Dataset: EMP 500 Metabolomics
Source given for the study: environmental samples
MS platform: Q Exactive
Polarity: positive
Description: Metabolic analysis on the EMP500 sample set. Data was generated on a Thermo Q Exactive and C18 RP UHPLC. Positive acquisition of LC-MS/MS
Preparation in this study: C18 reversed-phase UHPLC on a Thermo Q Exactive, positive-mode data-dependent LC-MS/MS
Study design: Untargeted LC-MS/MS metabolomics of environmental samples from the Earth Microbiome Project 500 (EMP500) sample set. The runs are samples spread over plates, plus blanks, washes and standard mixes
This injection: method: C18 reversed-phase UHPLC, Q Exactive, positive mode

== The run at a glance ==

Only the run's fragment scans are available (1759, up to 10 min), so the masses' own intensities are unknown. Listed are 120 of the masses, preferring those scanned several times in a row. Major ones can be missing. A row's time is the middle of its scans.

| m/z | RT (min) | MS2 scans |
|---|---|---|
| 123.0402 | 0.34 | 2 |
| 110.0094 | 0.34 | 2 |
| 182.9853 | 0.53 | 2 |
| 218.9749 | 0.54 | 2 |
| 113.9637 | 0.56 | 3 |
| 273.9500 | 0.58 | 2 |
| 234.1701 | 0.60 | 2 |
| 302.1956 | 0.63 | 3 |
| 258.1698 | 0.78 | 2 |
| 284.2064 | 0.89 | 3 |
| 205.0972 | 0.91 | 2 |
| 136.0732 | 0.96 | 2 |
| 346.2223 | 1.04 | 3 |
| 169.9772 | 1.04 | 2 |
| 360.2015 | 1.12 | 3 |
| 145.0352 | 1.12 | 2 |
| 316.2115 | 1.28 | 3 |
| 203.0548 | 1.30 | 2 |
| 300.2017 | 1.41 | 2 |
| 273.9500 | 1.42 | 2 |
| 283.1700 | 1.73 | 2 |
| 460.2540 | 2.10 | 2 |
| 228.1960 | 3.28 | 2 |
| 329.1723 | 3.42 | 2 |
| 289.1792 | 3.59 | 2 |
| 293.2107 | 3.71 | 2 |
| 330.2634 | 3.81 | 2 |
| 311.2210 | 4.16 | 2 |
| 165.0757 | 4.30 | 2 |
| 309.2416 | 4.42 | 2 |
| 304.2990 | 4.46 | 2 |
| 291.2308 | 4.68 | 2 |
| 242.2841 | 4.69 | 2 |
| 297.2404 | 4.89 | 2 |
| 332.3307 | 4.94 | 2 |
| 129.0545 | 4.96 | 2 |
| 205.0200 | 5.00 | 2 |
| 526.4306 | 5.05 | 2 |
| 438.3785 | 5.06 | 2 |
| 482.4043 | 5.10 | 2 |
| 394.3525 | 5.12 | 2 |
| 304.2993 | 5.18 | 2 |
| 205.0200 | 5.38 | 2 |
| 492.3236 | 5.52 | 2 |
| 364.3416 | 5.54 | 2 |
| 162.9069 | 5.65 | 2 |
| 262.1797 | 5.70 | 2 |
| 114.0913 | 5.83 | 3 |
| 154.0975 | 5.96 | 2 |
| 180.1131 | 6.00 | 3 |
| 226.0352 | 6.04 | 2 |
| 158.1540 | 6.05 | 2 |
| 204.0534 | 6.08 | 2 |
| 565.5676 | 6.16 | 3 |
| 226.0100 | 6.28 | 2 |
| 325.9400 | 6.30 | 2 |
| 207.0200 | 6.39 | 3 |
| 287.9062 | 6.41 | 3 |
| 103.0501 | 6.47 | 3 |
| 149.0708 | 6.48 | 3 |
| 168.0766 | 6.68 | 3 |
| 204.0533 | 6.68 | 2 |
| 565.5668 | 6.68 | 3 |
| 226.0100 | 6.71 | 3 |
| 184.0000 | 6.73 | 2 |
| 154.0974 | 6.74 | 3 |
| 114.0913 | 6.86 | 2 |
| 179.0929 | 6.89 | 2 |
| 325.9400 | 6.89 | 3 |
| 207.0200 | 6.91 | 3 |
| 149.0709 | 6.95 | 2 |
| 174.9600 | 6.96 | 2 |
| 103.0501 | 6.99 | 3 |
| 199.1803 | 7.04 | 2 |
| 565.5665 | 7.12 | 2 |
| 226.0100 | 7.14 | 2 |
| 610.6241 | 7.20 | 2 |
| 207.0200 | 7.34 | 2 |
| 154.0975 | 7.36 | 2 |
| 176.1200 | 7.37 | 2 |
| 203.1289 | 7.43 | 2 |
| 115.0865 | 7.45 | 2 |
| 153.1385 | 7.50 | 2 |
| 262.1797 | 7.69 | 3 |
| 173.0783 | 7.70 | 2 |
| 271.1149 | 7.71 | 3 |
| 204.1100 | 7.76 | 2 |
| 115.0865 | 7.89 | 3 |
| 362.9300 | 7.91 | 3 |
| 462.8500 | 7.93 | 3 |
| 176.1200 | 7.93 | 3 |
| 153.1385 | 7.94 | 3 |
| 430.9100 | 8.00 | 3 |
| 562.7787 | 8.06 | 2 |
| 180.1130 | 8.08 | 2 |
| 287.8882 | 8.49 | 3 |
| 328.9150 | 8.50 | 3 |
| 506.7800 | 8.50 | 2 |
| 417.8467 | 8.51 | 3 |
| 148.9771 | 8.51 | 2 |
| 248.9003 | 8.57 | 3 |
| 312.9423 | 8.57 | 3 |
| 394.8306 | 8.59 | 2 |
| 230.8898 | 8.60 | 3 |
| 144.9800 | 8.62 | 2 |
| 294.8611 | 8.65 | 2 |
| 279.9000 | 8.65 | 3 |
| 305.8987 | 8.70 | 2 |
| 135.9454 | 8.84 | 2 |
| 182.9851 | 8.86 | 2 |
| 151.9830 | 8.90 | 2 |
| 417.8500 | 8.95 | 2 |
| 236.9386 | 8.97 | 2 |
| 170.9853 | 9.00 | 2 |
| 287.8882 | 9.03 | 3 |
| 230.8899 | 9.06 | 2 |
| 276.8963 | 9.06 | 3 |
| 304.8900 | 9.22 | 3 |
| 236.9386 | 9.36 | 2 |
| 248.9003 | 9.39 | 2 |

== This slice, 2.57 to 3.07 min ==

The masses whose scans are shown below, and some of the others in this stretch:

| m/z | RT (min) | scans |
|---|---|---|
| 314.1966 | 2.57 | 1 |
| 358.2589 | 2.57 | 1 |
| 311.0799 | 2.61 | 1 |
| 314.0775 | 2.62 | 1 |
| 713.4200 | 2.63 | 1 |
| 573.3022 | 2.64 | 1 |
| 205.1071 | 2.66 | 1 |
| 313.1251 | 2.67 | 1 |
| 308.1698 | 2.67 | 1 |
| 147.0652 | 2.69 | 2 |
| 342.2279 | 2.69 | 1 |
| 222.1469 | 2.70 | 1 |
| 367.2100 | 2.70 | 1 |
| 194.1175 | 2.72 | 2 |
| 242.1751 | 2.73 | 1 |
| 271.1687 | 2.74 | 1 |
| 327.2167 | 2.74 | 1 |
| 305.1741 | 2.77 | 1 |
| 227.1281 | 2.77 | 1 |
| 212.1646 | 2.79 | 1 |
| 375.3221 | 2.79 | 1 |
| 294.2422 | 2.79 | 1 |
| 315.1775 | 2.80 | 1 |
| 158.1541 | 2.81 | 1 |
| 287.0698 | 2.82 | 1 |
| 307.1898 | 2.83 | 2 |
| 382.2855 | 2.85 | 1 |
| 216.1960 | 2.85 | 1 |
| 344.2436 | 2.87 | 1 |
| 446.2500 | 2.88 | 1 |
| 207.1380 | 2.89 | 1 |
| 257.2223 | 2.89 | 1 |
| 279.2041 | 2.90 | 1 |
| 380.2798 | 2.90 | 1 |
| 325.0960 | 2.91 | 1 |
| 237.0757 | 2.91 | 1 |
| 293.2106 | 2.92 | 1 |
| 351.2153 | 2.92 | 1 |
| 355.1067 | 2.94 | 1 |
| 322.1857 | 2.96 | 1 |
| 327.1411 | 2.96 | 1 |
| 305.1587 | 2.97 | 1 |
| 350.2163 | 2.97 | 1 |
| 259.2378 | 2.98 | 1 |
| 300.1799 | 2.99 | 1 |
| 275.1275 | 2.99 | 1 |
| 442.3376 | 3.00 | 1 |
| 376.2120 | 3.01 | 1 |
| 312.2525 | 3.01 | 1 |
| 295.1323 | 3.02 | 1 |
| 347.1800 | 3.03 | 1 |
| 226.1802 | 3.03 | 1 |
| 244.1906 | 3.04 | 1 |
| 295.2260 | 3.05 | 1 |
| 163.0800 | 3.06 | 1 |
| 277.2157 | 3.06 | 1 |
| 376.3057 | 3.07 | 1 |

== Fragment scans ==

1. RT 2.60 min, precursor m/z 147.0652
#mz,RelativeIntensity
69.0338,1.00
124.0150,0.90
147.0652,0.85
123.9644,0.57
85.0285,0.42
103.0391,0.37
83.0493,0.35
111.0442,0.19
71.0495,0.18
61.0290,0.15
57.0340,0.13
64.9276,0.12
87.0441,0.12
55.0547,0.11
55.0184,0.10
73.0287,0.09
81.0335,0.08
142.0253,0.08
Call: Composition C6H11O4+; not identified further. May be an in-source fragment. Estimated probability 1.00.
Peaks: 147.0652 C6H11O4+ (precursor) | 111.0442 C6H7O2+ (loss of 2 H2O) | 103.0391 C4H7O3+ (loss of C2H4O) | 87.0441 C4H7O2+ (loss of C2H4O2) | 85.0285 C4H5O2+ (loss of C2H6O2) | 83.0493 C5H7O+ (loss of CH2O2 + H2O) | 81.0335 C5H5O+ | 73.0287 C3H5O2+ (loss of C3H6O2) | 71.0495 C4H7O+ (loss of C2H4O3) | 69.0338 C4H5O+ (loss of C2H6O3) | 61.0290 C2H5O2+ (loss of C4H6O2) | 57.0340 C3H5O+ (loss of C3H6O3) | 55.0547 C4H7+ (loss of C2H4O4) | 55.0184 C3H3O+ (loss of C3H8O3)

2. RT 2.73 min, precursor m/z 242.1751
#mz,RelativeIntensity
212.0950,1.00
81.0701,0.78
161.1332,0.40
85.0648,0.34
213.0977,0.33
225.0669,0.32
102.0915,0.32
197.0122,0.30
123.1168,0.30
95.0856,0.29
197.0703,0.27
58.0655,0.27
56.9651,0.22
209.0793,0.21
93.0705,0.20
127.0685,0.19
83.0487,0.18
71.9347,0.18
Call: Ion formula probably C13H24NO3+.

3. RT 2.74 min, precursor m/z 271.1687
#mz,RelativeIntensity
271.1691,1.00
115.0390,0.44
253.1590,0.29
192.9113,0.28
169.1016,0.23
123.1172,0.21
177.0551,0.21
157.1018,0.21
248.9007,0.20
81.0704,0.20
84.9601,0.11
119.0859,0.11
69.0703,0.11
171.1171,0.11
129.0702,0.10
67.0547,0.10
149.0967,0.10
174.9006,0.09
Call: Ion formula probably C18H23O2+. Estimated probability 0.88.
Peaks: 271.1691 C18H23O2+ (precursor) | 253.1590 C18H21O+ (loss of H2O) | 171.1171 C13H15+ | 169.1016 C13H13+ | 157.1018 C12H13+ | 149.0967 C10H13O+ | 129.0702 C10H9+ | 123.1172 C9H15+ | 119.0859 C9H11+ | 81.0704 C6H9+ | 69.0703 C5H9+ | 67.0547 C5H7+

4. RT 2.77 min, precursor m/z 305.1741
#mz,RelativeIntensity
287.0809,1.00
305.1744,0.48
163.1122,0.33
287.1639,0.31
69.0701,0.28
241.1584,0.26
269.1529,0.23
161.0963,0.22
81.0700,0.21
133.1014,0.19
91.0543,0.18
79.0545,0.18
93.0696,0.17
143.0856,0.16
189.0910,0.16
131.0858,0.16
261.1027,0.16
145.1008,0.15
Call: Composition C18H25O4+; not identified further. Estimated probability 0.92.
Peaks: 305.1744 C18H25O4+ (precursor) | 287.1639 C18H23O3+ (loss of H2O) | 269.1529 C18H21O2+ (loss of 2 H2O) | 241.1584 C17H21O+ (loss of CH2O2 + H2O) | 189.0910 C12H13O2+ | 163.1122 C11H15O+ | 161.0963 C11H13O+ | 145.1008 C11H13+ | 143.0856 C11H11+ | 133.1014 C10H13+ | 131.0858 C10H11+ | 93.0696 C7H9+ | 91.0543 C7H7+ | 81.0700 C6H9+ | 79.0545 C6H7+ | 69.0701 C5H9+

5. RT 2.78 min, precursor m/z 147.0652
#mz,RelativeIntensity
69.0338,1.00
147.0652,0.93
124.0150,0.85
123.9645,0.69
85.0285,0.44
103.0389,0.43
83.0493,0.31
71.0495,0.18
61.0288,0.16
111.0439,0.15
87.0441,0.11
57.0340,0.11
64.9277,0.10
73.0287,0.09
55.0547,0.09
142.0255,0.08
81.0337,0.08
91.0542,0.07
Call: Composition C6H11O4+; not identified further. Estimated probability 1.00.
Peaks: 147.0652 C6H11O4+ (precursor) | 111.0439 C6H7O2+ (loss of 2 H2O) | 103.0389 C4H7O3+ (loss of C2H4O) | 87.0441 C4H7O2+ (loss of C2H4O2) | 85.0285 C4H5O2+ (loss of C2H6O2) | 83.0493 C5H7O+ (loss of CH2O2 + H2O) | 81.0337 C5H5O+ | 73.0287 C3H5O2+ (loss of C3H6O2) | 71.0495 C4H7O+ (loss of C2H4O3) | 69.0338 C4H5O+ (loss of C2H6O3) | 61.0288 C2H5O2+ (loss of C4H6O2) | 57.0340 C3H5O+ (loss of C3H6O3) | 55.0547 C4H7+ (loss of C2H4O4)
Candidates, with the chance of each: Isosorbide, OC1COC2C(O)COC12 as [M+H]+: 0.21 | 1,5-anhydro-glucitol, OCC1OCC(O)C(O)C1O as [M+H-H2O]+: 0.08 | Arabino-2-deoxyhexose, OCC1OC(O)CC(O)C1O as [M+H-H2O]+: 0.07 | 2-[(1R)-1,2-dihydroxyethyl]oxolane-3,4-diol, OCC(O)C1OCC(O)C1O as [M+H-H2O]+: 0.05 | 5-[(1R)-1,2-dihydroxyethyl]oxolane-2,4-diol, OCC(O)C1OC(O)CC1O as [M+H-H2O]+: 0.03 | none of these: 0.56

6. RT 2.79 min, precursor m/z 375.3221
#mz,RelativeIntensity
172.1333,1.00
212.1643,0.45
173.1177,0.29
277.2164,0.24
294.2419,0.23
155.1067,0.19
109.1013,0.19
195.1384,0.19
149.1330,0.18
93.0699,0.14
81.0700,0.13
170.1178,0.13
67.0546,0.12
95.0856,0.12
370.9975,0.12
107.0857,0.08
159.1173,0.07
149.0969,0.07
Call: Fragments with one fitting formula: 173.1177 C9H17O3+, 159.1173 C12H15+, 149.1330 C11H17+, 149.0969 C10H13O+, 109.1013 C8H13+, 107.0857 C8H11+, 95.0856 C7H11+, 93.0699 C7H9+, 81.0700 C6H9+, 67.0546 C5H7+. Candidate ion formulas, none certain: C20H43N2O4+ 0.25.

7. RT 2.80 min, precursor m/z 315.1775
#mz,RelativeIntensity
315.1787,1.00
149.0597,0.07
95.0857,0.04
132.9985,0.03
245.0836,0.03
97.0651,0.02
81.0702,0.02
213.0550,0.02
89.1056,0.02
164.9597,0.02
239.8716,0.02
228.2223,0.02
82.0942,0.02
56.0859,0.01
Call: Composition C14H28NaO6+; not identified further. This ion alone may not settle the call.

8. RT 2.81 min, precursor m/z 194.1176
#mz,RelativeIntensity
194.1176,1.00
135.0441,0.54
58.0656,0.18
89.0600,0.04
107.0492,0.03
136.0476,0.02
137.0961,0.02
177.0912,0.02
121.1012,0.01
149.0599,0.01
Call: Likely formula C11H16NO2 ([M]+, ion C11H16NO2+). Estimated probability 0.87.
Peaks: 194.1176 C11H16NO2+ (precursor) | 135.0441 C8H7O2+ (loss of C3H9N) | 107.0492 C7H7O+ (loss of C4H9NO) | 58.0656 C3H8N+
Candidates for C11H16NO2 [M]+, with the chance of each: (4-carboxyphenyl)methyl-trimethylazanium, C[N+](C)(C)Cc1ccc(C(=O)O)cc1: 0.57 | (3-carboxyphenyl)methyl-trimethylazanium, C[N+](C)(C)Cc1cccc(C(=O)O)c1: 0.06 | none of these: 0.37

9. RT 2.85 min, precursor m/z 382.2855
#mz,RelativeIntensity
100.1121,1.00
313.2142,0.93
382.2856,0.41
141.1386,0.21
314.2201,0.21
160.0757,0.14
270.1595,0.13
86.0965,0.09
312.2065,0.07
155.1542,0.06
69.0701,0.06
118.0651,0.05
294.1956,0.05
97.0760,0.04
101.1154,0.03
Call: Candidate ion formulas, none certain: C24H36N3O+ 0.70. If right, neutral C24H35N3O, [M+H]+. Under C24H36N3O+: assigned product ions: 312.2065 C19H26N3O+, 294.1956 C19H24N3+, 270.1595 C16H20N3O+, 160.0757 C10H10NO+, 155.1542 C9H19N2+, 141.1386 C8H17N2+, 118.0651 C8H8N+, 100.1121 C6H14N+, 97.0760 C5H9N2+, 86.0965 C5H12N+, 69.0701 C5H9+.

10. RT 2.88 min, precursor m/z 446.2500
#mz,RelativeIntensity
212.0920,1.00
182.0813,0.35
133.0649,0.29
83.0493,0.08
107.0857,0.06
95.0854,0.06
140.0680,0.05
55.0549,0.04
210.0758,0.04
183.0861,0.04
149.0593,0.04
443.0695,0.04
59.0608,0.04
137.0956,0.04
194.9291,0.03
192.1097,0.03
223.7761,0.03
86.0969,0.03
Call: Fragments with one fitting formula: 107.0857 C8H11+, 95.0854 C7H11+. Candidate ion formulas, none certain: C20H36N3O8+ 0.09.

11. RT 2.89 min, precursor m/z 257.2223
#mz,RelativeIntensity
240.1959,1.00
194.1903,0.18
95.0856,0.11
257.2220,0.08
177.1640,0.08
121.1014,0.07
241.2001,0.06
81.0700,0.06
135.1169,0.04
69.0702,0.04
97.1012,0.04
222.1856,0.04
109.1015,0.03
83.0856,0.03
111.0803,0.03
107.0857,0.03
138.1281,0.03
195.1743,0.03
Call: Likely formula C14H28N2O2 ([M+H]+, ion C14H29N2O2+). Estimated probability 0.79. Class: Fatty Acyls.
Peaks: 257.2220 C14H29N2O2+ (precursor) | 240.1959 C14H26NO2+ (loss of NH3) | 194.1903 C13H24N+ (loss of CH5NO2) | 177.1640 C13H21+ | 135.1169 C10H15+ | 121.1014 C9H13+ | 95.0856 C7H11+ | 81.0700 C6H9+ | 69.0702 C5H9+
Candidates, with the chance of each: tetradecanediamide, NC(=O)CCCCCCCCCCCCC(N)=O as [M+H]+: 0.44 | 13-cyanotridecanoic acid, N#CCCCCCCCCCCCCC(=O)O as [M+NH4]+: 0.07 | none of these: 0.49

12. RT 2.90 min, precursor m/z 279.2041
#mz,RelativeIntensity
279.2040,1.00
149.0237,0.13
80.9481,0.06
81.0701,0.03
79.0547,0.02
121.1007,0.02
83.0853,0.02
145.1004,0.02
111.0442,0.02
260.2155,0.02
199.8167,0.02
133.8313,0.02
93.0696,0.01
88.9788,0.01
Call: Elutes with scan 11, and together they fit one molecule, C14H28N2O2, as [M+H]+ there and [M+Na]+ here. That would make the ion C14H28N2NaO2+.

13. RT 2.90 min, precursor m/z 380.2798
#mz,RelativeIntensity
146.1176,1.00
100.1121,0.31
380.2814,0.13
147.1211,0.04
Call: Ion formula probably C22H38NO4+. Estimated probability 0.84.
Peaks: 380.2814 C22H38NO4+ (precursor) | 146.1176 C7H16NO2+ | 100.1121 C6H14N+
Candidates for C22H37NO4 [M+H]+, with the chance of each: CC(C)CC(C(=O)O)N(C)C(=O)OCC1C2CCCCC2C2CCCCC21: 0.42 | CCCCCNCC(=O)OC1CCC2(CO2)C(C2(C)OC2CC=C(C)C)C1: 0.12 | none of these: 0.46

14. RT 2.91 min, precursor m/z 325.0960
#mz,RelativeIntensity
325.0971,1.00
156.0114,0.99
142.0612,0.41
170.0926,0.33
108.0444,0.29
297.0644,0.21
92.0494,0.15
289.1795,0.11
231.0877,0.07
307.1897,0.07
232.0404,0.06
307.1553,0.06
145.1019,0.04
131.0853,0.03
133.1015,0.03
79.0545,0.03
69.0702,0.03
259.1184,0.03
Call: Likely formula C13H16N4O4S ([M+H]+, ion C13H17N4O4S+). Estimated probability 0.97. Class: Benzene and substituted derivatives.
Peaks: 325.0971 C13H17N4O4S+ (precursor) | 297.0644 C11H13N4O4S+ (loss of C2H4) | 231.0877 C11H11N4O2+ (loss of C2H6O2S) | 170.0926 C7H12N3O2+ | 156.0114 C6H6NO2S+ | 142.0612 C5H8N3O2+ | 108.0444 C6H6NO+ | 92.0494 C6H6N+
Candidates for C13H16N4O4S [M+H]+, with the chance of each: CCOc1nc(NS(=O)(=O)c2ccc(N)cc2)cc(OC)n1 (in silico): 0.09 | CCOc1cc(NS(=O)(=O)c2ccc(N)cc2)nc(OC)n1 (in silico): 0.05 | CCOc1cc(OC)nc(NS(=O)(=O)c2ccc(N)cc2)n1 (in silico): 0.03 | none of these: 0.83

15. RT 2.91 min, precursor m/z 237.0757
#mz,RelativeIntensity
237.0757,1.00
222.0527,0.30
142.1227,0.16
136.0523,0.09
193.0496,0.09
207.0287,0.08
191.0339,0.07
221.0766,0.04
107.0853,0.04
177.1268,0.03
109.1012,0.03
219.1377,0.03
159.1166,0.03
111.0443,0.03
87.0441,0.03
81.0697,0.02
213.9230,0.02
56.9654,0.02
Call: Likely formula C12H12O5 ([M+H]+, ion C12H13O5+). Estimated probability 0.82.
Peaks: 237.0757 C12H13O5+ (precursor) | 222.0527 C11H10O5+• | 207.0287 C10H7O5+ (loss of C2H6) | 193.0496 C10H9O4+ (loss of C2H4O) | 191.0339 C10H7O4+ (loss of C2H6O) | 136.0523 C8H8O2+• | 111.0443 C6H7O2+ | 107.0853 C8H11+ | 87.0441 C4H7O2+ | 81.0697 C6H9+
Candidates for C12H12O5 [M+H]+, with the chance of each: 5,6,7-Trimethoxycoumarin, COc1cc2oc(=O)ccc2c(OC)c1OC: 0.20 | 6,7,8-trimethoxychromen-2-one, COc1cc2ccc(=O)oc2c(OC)c1OC: 0.11 | 5,7,8-Trimethoxycoumarin, COc1cc(OC)c2ccc(=O)oc2c1OC: 0.07 | none of these: 0.62

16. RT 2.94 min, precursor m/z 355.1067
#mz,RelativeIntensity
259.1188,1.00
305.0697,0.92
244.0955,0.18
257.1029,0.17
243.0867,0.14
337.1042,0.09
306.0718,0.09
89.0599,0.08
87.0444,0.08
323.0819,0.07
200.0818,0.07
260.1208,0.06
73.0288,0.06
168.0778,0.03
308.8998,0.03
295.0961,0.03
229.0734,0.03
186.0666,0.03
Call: Likely formula C14H18N4O5S ([M+H]+, ion C14H19N4O5S+). Estimated probability 0.95.
Peaks: 323.0819 C13H15N4O4S+ (loss of CH4O) | 305.0697 C13H13N4O3S+ | 259.1188 C13H15N4O2+ (loss of CH4O3S) | 257.1029 C13H13N4O2+ | 244.0955 C12H12N4O2+• | 243.0867 C12H11N4O2+ | 200.0818 C11H10N3O+ | 89.0599 C4H9O2+ | 87.0444 C4H7O2+ | 73.0288 C3H5O2+

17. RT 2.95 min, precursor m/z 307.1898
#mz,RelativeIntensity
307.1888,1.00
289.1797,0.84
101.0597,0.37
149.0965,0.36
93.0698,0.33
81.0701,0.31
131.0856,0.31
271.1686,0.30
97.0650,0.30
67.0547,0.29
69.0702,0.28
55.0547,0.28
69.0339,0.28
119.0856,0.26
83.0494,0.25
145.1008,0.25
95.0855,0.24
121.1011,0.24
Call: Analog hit: FA 18:2;O3 | [M+H-2H2O]+ | delta +13.9793 | +O -H2. That gives C18H27O4+. Treat the relationship as a lead only.
Peaks: 307.1888 C18H27O4+ (precursor) | 289.1797 C18H25O3+ (loss of H2O) | 271.1686 C18H23O2+ (loss of 2 H2O) | 149.0965 C10H13O+ | 145.1008 C11H13+ | 131.0856 C10H11+ | 121.1011 C9H13+ | 119.0856 C9H11+ | 97.0650 C6H9O+ | 95.0855 C7H11+ | 93.0698 C7H9+ | 83.0494 C5H7O+ | 81.0701 C6H9+ | 69.0702 C5H9+ | 69.0339 C4H5O+ | 67.0547 C5H7+ | 55.0547 C4H7+

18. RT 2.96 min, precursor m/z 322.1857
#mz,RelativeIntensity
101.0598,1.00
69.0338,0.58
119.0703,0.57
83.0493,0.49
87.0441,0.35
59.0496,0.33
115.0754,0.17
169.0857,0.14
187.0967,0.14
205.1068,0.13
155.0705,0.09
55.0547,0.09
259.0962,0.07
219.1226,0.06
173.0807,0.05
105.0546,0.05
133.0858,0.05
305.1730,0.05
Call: Likely formula C14H24O7 ([M+NH4]+, ion C14H28NO7+). Estimated probability 1.00.
Peaks: 219.1226 C10H19O5+ | 205.1068 C9H17O5+ | 187.0967 C9H15O4+ | 173.0807 C8H13O4+ | 169.0857 C9H13O3+ | 155.0705 C8H11O3+ | 133.0858 C6H13O3+ | 119.0703 C5H11O3+ | 115.0754 C6H11O2+ | 105.0546 C4H9O3+ | 101.0598 C5H9O2+ | 87.0441 C4H7O2+ | 83.0493 C5H7O+ | 69.0338 C4H5O+ | 59.0496 C3H7O+ | 55.0547 C4H7+
Candidates for C14H24O7 [M+NH4]+, with the chance of each: COC(=O)CC(C)OC(=O)CC(C)OC(=O)CC(C)OC: 0.14 | CCC(CC(=O)OC(C)CC(=O)OC)OC(=O)CC(C)O (in silico): 0.03 | none of these: 0.83

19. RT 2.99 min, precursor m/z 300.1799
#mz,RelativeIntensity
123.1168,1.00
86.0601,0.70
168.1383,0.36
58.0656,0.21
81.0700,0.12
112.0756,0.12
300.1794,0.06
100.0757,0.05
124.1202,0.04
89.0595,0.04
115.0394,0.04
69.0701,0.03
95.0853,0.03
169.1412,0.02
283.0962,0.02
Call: Composition C15H26NO5+; not identified further. Estimated probability 1.00.
Peaks: 300.1794 C15H26NO5+ (precursor) | 168.1383 C10H18NO+ | 123.1168 C9H15+ | 112.0756 C6H10NO+ | 100.0757 C5H10NO+ | 86.0601 C4H8NO+ | 81.0700 C6H9+ | 58.0656 C3H8N+

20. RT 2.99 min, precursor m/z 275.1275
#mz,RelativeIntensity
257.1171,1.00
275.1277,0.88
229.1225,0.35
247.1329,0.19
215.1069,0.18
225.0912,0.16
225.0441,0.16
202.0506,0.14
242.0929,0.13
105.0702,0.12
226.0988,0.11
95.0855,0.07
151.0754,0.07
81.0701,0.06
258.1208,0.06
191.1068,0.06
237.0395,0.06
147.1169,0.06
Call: Likely formula C16H18O4 ([M+H]+, ion C16H19O4+). Estimated probability 0.84.
Peaks: 275.1277 C16H19O4+ (precursor) | 257.1171 C16H17O3+ (loss of H2O) | 247.1329 C15H19O3+ (loss of CO) | 242.0929 C15H14O3+• | 229.1225 C15H17O2+ (loss of CH2O2) | 226.0988 C15H14O2+• | 225.0912 C15H13O2+ | 215.1069 C14H15O2+ (loss of C2H4O2) | 191.1068 C12H15O2+ (loss of C4H4O2) | 151.0754 C9H11O2+ | 147.1169 C11H15+ | 105.0702 C8H9+ | 95.0855 C7H11+ | 81.0701 C6H9+
Candidates for C16H18O4 [M+H]+, with the chance of each: COc1c2c(c(C)c3c(C)coc13)C(C)C1OC1C2O: 0.08 | COc1cc2c(c(OC)c1)C1(CC2)C(=O)CCCC1=O: 0.05 | none of these: 0.87

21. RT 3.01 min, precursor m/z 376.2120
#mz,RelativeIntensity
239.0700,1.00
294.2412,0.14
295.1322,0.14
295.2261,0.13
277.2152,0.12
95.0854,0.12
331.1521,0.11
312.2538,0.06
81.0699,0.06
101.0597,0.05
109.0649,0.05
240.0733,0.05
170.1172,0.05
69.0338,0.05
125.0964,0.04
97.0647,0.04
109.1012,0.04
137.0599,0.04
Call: Fragments with one fitting formula: 95.0854 C7H11+, 81.0699 C6H9+. Candidate ion formulas, none certain: C21H30NO5+ 0.15.

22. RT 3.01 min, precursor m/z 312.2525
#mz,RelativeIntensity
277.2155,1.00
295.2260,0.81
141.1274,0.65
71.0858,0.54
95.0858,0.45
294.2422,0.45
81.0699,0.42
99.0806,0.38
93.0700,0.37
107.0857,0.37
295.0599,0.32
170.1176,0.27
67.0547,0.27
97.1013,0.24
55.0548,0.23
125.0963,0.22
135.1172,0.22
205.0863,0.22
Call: Composition C18H34NO3+; not identified further. Estimated probability 1.00.
Peaks: 295.2260 C18H31O3+ (loss of NH3) | 294.2422 C18H32NO2+ (loss of H2O) | 277.2155 C18H29O2+ (loss of H2O + NH3) | 170.1176 C9H16NO2+ | 141.1274 C9H17O+ | 135.1172 C10H15+ | 125.0963 C8H13O+ | 107.0857 C8H11+ | 99.0806 C6H11O+ | 97.1013 C7H13+ | 95.0858 C7H11+ | 93.0700 C7H9+ | 81.0699 C6H9+ | 71.0858 C5H11+ | 67.0547 C5H7+ | 55.0548 C4H7+

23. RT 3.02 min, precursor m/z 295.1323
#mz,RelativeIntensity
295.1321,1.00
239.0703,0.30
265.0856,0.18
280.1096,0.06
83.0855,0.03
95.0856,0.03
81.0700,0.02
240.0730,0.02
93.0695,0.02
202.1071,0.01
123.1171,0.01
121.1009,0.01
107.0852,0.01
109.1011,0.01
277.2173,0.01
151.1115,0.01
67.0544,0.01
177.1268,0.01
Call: Likely formula C19H18O3 ([M+H]+, ion C19H19O3+). Estimated probability 0.75.
Peaks: 295.1321 C19H19O3+ (precursor) | 280.1096 C18H16O3+• | 265.0856 C17H13O3+ (loss of C2H6) | 239.0703 C15H11O3+ (loss of C4H8) | 95.0856 C7H11+ | 93.0695 C7H9+ | 83.0855 C6H11+ | 81.0700 C6H9+

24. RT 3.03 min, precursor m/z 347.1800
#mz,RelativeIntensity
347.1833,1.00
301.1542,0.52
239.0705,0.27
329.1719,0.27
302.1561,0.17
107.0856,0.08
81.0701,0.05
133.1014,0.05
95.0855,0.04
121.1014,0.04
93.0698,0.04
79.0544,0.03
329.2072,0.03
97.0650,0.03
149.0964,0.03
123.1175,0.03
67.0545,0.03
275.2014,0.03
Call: Fragments with one fitting formula: 133.1014 C10H13+, 123.1175 C9H15+, 121.1014 C9H13+, 107.0856 C8H11+, 95.0855 C7H11+, 93.0698 C7H9+, 81.0701 C6H9+, 79.0544 C6H7+, 67.0545 C5H7+.

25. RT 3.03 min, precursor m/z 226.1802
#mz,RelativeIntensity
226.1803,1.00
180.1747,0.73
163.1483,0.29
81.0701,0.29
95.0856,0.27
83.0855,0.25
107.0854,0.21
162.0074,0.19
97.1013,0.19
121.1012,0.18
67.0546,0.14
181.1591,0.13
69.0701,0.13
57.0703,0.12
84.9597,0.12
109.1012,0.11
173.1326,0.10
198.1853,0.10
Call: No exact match. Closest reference: FA 13:1;O2 ([M+H-H2O]+ 227.1642), shifted by -0.9840 (+HN -O). Ion formula C13H24NO2+. The formula is firmer than the structure.
Peaks: 226.1803 C13H24NO2+ (precursor) | 181.1591 C12H21O+ (loss of CH3NO) | 180.1747 C12H22N+ (loss of CH2O2) | 163.1483 C12H19+ (loss of CH5NO2) | 121.1012 C9H13+ | 109.1012 C8H13+ | 107.0854 C8H11+ | 97.1013 C7H13+ | 95.0856 C7H11+ | 83.0855 C6H11+ | 81.0701 C6H9+ | 69.0701 C5H9+ | 67.0546 C5H7+ | 57.0703 C4H9+

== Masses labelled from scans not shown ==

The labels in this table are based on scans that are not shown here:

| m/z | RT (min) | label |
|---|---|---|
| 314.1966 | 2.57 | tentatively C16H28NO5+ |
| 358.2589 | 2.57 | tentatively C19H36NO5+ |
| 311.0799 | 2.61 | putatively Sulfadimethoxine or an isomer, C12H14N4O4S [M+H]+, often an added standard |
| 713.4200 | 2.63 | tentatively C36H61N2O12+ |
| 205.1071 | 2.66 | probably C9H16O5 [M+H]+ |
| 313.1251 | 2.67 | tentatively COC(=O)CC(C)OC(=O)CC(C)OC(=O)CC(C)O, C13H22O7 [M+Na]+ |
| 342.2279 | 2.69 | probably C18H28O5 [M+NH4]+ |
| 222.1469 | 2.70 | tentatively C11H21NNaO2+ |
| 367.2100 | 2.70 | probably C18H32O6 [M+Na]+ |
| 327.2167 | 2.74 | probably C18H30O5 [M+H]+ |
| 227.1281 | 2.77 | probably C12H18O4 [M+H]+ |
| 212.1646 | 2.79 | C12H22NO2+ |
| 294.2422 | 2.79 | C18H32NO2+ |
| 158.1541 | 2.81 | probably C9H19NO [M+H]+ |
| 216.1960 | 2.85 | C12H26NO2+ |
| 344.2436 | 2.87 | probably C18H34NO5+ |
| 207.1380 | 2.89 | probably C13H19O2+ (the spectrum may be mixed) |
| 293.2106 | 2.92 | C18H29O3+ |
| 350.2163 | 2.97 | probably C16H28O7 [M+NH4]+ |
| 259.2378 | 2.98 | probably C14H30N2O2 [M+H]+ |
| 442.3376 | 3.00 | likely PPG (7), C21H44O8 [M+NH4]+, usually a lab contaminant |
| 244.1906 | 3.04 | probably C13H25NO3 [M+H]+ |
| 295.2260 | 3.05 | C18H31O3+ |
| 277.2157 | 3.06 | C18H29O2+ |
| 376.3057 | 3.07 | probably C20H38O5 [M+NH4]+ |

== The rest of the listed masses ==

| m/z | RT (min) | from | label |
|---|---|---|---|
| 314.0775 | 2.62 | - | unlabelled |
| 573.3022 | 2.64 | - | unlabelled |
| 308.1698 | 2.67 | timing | probably [M+NH4]+ of the molecule that gives 313.1251 (tentatively COC(=O)CC(C)OC(=O)CC(C)OC(=O)CC(C)O) |
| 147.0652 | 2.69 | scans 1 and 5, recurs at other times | C6H11O4+ (perhaps background, or a peak's tail) |
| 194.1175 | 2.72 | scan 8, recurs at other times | probably C11H16NO2 [M]+ (perhaps background, or a peak's tail) |
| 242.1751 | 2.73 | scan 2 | tentatively C13H24NO3+ |
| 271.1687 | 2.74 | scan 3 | tentatively C18H23O2+ |
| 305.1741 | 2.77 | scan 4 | C18H25O4+ |
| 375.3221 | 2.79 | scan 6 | unlabelled |
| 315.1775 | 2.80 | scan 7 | probably C14H28NaO6+ |
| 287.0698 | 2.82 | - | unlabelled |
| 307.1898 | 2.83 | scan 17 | C18H27O4+ |
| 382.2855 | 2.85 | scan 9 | unlabelled |
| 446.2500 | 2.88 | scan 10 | unlabelled |
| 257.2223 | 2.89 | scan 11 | probably C14H28N2O2 [M+H]+ |
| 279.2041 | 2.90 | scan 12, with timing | probably [M+Na]+ of the molecule that gives 257.2223 (C14H28N2O2) |
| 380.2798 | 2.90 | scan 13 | tentatively C22H38NO4+ |
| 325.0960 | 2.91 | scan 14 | probably C13H16N4O4S [M+H]+ |
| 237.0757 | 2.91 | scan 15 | probably C12H12O5 [M+H]+ |
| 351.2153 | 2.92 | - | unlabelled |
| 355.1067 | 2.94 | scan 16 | probably C14H18N4O5S [M+H]+ |
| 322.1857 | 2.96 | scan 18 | probably C14H24O7 [M+NH4]+ |
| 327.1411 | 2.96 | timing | probably [M+Na]+ of the molecule that gives 322.1857 (C14H24O7) |
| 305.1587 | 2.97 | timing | probably [M+H]+ of the molecule that gives 322.1857 (C14H24O7) |
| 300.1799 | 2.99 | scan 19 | C15H26NO5+ |
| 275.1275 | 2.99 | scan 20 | probably C16H18O4 [M+H]+ |
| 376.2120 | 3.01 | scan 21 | unlabelled |
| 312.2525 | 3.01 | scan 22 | C18H34NO3+ |
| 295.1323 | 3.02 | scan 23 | probably C19H18O3 [M+H]+ |
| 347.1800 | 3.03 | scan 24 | unlabelled |
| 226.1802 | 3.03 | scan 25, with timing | probably [M+H-H2O]+ of the molecule that gives 244.1906 (C13H25NO3) |
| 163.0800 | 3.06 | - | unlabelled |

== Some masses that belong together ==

- At 2.67 min, 2 masses probably come from one molecule, tentatively COC(=O)CC(C)OC(=O)CC(C)OC(=O)CC(C)O (C13H22O7): 313.1251 [M+Na]+ and 308.1698 [M+NH4]+.
- At 2.89 min, 2 masses probably come from one molecule, C14H28N2O2: 257.2223 [M+H]+ and 279.2041 [M+Na]+.
- At 2.96 min, 3 masses probably come from one molecule, C14H24O7: 322.1857 [M+NH4]+, 305.1587 [M+H]+ and 327.1411 [M+Na]+.
- At 3.04 min, 2 masses probably come from one molecule, C13H25NO3: 244.1906 [M+H]+ and 226.1802 [M+H-H2O]+.